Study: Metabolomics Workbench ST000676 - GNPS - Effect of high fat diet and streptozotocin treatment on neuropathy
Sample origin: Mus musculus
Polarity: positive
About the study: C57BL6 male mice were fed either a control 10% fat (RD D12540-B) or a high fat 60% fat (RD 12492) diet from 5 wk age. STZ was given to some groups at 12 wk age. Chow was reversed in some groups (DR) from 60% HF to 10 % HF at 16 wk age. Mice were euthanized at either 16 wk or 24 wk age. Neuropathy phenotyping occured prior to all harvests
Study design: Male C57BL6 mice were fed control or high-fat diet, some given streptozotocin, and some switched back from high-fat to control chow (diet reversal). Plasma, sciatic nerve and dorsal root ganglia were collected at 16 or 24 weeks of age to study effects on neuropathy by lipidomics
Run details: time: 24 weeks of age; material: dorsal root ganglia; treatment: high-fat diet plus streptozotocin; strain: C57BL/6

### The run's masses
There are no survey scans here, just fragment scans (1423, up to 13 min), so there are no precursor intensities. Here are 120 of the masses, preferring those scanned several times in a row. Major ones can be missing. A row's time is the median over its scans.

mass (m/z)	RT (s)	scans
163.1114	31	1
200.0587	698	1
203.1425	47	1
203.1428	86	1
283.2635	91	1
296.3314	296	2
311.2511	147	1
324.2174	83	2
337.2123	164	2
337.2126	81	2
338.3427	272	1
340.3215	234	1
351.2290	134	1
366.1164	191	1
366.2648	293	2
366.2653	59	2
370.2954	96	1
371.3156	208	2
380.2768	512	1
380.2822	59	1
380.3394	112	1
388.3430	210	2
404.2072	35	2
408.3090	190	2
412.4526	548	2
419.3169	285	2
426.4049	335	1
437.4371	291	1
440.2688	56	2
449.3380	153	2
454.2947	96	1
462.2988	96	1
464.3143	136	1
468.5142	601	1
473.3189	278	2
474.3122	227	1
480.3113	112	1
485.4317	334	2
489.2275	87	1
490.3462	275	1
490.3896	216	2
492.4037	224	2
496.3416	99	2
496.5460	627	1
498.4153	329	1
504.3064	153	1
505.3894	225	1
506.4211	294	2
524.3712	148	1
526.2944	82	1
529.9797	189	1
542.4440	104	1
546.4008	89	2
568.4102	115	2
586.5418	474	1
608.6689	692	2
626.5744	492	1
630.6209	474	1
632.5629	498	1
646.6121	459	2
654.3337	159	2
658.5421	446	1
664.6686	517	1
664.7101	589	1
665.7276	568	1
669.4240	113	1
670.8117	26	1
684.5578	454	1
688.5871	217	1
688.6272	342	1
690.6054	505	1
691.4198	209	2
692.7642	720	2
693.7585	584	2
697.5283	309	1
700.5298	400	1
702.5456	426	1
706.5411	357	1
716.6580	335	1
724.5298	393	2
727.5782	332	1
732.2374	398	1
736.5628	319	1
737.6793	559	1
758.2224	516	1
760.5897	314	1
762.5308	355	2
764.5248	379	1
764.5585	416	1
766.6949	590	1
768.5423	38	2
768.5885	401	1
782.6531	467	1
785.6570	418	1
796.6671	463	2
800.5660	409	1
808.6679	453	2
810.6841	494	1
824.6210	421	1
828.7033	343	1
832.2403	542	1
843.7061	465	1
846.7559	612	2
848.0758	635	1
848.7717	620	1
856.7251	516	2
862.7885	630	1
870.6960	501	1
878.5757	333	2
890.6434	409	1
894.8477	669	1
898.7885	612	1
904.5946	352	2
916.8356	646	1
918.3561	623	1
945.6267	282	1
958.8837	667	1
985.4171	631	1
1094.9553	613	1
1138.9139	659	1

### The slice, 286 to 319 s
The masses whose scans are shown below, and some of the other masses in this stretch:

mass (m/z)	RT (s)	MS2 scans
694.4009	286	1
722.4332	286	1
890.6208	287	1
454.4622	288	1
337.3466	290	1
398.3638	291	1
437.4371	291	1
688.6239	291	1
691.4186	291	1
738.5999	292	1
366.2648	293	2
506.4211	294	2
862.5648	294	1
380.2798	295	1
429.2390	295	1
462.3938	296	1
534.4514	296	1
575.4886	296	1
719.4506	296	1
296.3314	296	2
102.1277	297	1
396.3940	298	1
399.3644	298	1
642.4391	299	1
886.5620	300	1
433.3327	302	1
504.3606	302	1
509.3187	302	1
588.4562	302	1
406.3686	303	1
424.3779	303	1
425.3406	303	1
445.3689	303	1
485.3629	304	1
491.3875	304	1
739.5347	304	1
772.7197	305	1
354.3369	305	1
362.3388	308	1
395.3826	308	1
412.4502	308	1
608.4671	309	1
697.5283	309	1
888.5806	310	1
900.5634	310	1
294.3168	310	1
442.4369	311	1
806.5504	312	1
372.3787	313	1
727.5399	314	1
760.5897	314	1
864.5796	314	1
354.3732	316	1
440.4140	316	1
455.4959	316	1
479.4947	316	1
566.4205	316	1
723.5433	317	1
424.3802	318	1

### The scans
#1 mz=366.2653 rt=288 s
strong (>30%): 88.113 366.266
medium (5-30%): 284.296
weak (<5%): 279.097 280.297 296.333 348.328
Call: Tentative composition C21H36NO4+. Estimated probability 0.85.
Peaks: m/z 366.266 C21H36NO4+ precursor | m/z 88.113 C5H14N+

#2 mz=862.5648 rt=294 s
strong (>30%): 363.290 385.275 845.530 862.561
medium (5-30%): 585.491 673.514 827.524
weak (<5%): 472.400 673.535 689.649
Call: Tentative composition C48H81NO10P+.
Peaks: m/z 862.561 C48H81NO10P+ precursor | m/z 845.530 C48H78O10P+ loss of NH3 | m/z 827.524 C48H76O9P+ loss of H2O + NH3 | m/z 385.275 C25H37O3+ | m/z 363.290 C23H39O3+

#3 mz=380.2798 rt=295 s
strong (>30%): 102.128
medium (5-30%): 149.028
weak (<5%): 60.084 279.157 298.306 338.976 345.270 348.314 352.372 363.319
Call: By mass alone: 102.128 C6H16N+. Ranked ion formulas (unconfirmed): C22H38NO4+ 0.45. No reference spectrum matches.

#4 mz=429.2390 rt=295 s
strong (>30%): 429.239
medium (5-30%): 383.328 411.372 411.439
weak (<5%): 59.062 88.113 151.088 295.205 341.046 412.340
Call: By mass alone: 88.113 C5H14N+, 59.062 C2H7N2+. No confident formula. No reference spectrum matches.

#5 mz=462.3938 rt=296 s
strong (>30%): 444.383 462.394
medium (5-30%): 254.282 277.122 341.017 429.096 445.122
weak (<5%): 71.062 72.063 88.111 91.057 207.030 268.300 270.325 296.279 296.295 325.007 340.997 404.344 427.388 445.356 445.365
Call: Tentative composition C29H52NO3+. Another ion of the same compound would help confirm this.

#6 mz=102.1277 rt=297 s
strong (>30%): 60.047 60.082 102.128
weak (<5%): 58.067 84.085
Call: Tentative composition C6H16N+.

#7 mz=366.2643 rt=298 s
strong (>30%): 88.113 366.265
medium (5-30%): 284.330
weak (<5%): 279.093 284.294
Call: Tentative composition C21H36NO4+. This scan alone may not settle the call. Estimated probability 0.82.
Peaks: m/z 366.265 C21H36NO4+ precursor | m/z 88.113 C5H14N+

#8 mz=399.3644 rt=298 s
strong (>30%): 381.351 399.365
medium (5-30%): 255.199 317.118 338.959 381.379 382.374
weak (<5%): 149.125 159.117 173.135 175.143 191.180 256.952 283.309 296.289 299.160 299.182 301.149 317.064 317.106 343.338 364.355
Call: C28H47O+; most likely C28H46O as [M+H]+. No structure assigned.

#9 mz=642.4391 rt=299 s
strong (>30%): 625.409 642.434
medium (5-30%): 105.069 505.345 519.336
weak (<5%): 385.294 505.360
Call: Tentative composition C38H60NO7+. Estimated probability 0.51.
Chance of each structure for C38H56O7 [M+NH4]+: CCCCCCCCCCCCCCCC(=O)OCC(O)C1OC(c2ccc(C)cc2)OC2COC(c3ccc(C)cc3)OC21 (in silico) (0.10) | something else (0.90)
Peaks: m/z 642.434 C38H60NO7+ precursor | m/z 625.409 C38H57O7+ loss of NH3 | m/z 105.069 C8H9+

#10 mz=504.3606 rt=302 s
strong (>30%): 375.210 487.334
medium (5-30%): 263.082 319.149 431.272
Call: Tentative composition C30H51NO3P+. Another ion of the same compound would help confirm this. Estimated probability 0.87.
Peaks: m/z 487.334 C30H48O3P+ loss of NH3 | m/z 431.272 C26H40O3P+ loss of C4H11N | m/z 375.210 C22H32O3P+ | m/z 263.082 C14H16O3P+

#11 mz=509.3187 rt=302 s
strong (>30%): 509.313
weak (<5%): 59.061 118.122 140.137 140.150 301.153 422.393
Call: The ion is C30H47NaO3P+. Another ion of the same compound would help confirm this.

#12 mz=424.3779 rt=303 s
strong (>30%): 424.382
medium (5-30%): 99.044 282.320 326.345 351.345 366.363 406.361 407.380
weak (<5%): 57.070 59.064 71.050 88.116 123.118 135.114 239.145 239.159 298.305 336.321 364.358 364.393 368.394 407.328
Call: By mass alone: 99.044 C5H7O2+, 71.050 C4H7O+, 57.070 C4H9+. No confident formula. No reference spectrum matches.

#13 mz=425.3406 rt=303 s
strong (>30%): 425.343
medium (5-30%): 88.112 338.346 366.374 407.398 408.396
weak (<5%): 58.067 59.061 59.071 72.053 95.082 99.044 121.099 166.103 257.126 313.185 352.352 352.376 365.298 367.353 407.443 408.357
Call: By mass alone: 88.112 C5H14N+, 59.061 C2H7N2+. No confident formula. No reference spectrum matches.

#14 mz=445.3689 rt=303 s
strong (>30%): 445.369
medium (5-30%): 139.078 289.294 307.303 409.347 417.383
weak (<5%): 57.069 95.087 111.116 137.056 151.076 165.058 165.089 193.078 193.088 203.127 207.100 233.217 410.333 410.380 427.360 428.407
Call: Tentative composition C29H49O3+.

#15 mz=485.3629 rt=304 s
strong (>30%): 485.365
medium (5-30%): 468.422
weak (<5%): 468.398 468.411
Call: Tentative composition C31H49O4+.

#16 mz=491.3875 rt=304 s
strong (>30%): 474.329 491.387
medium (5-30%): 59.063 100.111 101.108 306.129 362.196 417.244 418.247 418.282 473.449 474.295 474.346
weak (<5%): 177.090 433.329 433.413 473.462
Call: By mass alone: 101.108 C5H13N2+, 100.111 C6H14N+. No confident formula. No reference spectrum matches.

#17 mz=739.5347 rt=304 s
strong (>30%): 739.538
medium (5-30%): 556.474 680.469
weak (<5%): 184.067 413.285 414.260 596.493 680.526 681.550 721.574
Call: C39H77N2NaO7P+; most likely C39H77N2O7P as [M+Na]+. No structure assigned. Estimated probability 0.92. Class: Sphingolipids.
Peaks: m/z 739.538 C39H77N2NaO7P+ precursor | m/z 556.474 C36H62NO3+ | m/z 414.260 C18H41NO7P+

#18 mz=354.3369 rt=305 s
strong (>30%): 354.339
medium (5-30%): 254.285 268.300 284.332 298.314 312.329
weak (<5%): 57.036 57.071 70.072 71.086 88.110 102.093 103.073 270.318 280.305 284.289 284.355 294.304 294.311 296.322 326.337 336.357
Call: Tentative composition C22H44NO2+. This scan alone may not settle the call. Estimated probability 0.78.
Peaks: m/z 354.339 C22H44NO2+ precursor | m/z 284.332 C19H42N+ loss of C3H2O2 | m/z 268.300 C18H38N+ loss of C4H6O2 | m/z 254.285 C17H36N+ | m/z 71.086 C5H11+ | m/z 57.071 C4H9+

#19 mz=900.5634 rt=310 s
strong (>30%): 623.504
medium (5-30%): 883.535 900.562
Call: C47H83NO13P+; most likely C47H79O13P as [M+NH4]+. No structure assigned. Estimated probability 0.90. Class: Glycerophospholipids.
Peaks: m/z 900.562 C47H83NO13P+ precursor | m/z 883.535 C47H80O13P+ loss of NH3

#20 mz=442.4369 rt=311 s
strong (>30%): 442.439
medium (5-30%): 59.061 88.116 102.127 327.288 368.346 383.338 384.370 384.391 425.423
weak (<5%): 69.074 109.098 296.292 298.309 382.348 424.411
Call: By mass alone: 102.127 C6H16N+, 59.061 C2H7N2+. No confident formula. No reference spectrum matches.

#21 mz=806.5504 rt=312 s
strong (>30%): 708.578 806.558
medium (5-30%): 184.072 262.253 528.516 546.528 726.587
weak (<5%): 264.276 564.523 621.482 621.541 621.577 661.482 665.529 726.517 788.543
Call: No confident formula. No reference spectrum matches. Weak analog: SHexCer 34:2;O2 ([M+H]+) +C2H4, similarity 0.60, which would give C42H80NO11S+.

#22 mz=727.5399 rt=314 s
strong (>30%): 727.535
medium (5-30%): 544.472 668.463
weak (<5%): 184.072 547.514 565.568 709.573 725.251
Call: Likely the lipid SM 33:1;O3 (C38H77N2O7P, [M+Na]+). Estimated probability 0.84.
Peaks: m/z 727.535 C38H77N2NaO7P+ precursor | m/z 668.463 C35H68NNaO7P+ loss of C3H9N

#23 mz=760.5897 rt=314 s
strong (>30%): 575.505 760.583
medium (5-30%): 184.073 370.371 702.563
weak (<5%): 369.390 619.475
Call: Tentative composition C42H83NO8P+. Estimated probability 0.82.
Peaks: m/z 760.583 C42H83NO8P+ precursor | m/z 184.073 C5H15NO4P+

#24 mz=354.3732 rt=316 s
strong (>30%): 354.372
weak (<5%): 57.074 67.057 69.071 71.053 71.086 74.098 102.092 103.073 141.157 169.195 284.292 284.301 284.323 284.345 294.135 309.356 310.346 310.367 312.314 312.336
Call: The ion is C23H48NO+. This scan alone may not settle the call.

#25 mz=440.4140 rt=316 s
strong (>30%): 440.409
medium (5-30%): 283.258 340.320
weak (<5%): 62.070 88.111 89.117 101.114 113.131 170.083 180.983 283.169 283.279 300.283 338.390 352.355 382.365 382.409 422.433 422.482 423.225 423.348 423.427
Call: Tentative composition C27H54NO3+. This scan alone may not settle the call.

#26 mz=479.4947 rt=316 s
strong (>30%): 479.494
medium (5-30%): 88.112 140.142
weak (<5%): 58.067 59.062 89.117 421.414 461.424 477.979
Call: Tentative composition C31H63N2O+. Estimated probability 0.62.
Peaks: m/z 479.494 C31H63N2O+ precursor | m/z 421.414 C27H53N2O+ loss of C4H10 | m/z 140.142 C9H18N+ | m/z 88.112 C5H14N+

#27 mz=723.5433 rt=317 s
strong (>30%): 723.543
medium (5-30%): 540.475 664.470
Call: A weak lead: SM 34:2;O2, C39H77N2O6P, [M+Na]+. Estimated probability 0.56.
Peaks: m/z 723.543 C39H77N2NaO6P+ precursor | m/z 664.470 C36H68NNaO6P+ loss of C3H9N

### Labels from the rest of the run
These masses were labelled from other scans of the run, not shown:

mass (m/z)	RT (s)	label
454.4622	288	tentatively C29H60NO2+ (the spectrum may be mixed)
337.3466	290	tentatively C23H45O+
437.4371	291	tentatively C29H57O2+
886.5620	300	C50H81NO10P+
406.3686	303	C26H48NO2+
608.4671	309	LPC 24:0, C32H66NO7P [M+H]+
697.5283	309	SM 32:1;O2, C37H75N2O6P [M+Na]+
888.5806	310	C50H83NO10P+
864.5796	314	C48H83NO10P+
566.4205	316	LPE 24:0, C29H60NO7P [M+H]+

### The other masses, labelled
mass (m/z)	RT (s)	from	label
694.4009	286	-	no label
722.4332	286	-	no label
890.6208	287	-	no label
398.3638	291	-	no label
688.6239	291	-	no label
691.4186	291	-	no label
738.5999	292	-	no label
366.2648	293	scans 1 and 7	tentatively C21H36NO4+
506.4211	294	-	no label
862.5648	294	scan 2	tentatively C48H81NO10P+
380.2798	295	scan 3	no label
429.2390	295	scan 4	no label
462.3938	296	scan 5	tentatively C29H52NO3+
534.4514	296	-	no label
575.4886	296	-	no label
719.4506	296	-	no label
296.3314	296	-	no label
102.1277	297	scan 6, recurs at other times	tentatively C6H16N+ (perhaps background, or a peak's tail)
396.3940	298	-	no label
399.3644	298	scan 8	probably C28H46O [M+H]+
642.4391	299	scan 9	tentatively C38H60NO7+
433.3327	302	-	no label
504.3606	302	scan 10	tentatively C30H51NO3P+
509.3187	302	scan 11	probably C30H47NaO3P+
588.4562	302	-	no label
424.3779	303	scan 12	no label
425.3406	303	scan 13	no label
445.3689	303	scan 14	tentatively C29H49O3+
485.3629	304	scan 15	tentatively C31H49O4+
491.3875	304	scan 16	no label
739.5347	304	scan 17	probably C39H77N2O7P [M+Na]+
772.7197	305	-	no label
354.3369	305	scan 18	tentatively C22H44NO2+
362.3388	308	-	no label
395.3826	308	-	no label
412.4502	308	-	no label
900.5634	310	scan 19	probably C47H79O13P [M+NH4]+
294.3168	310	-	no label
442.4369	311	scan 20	no label
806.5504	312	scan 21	no label
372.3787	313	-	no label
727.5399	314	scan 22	likely SM 33:1;O3, C38H77N2O7P [M+Na]+
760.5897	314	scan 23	tentatively C42H83NO8P+
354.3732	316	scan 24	probably C23H48NO+
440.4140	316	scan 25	tentatively C27H54NO3+
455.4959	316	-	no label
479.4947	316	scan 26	tentatively C31H63N2O+
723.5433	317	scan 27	tentatively SM 34:2;O2, C39H77N2O6P [M+Na]+
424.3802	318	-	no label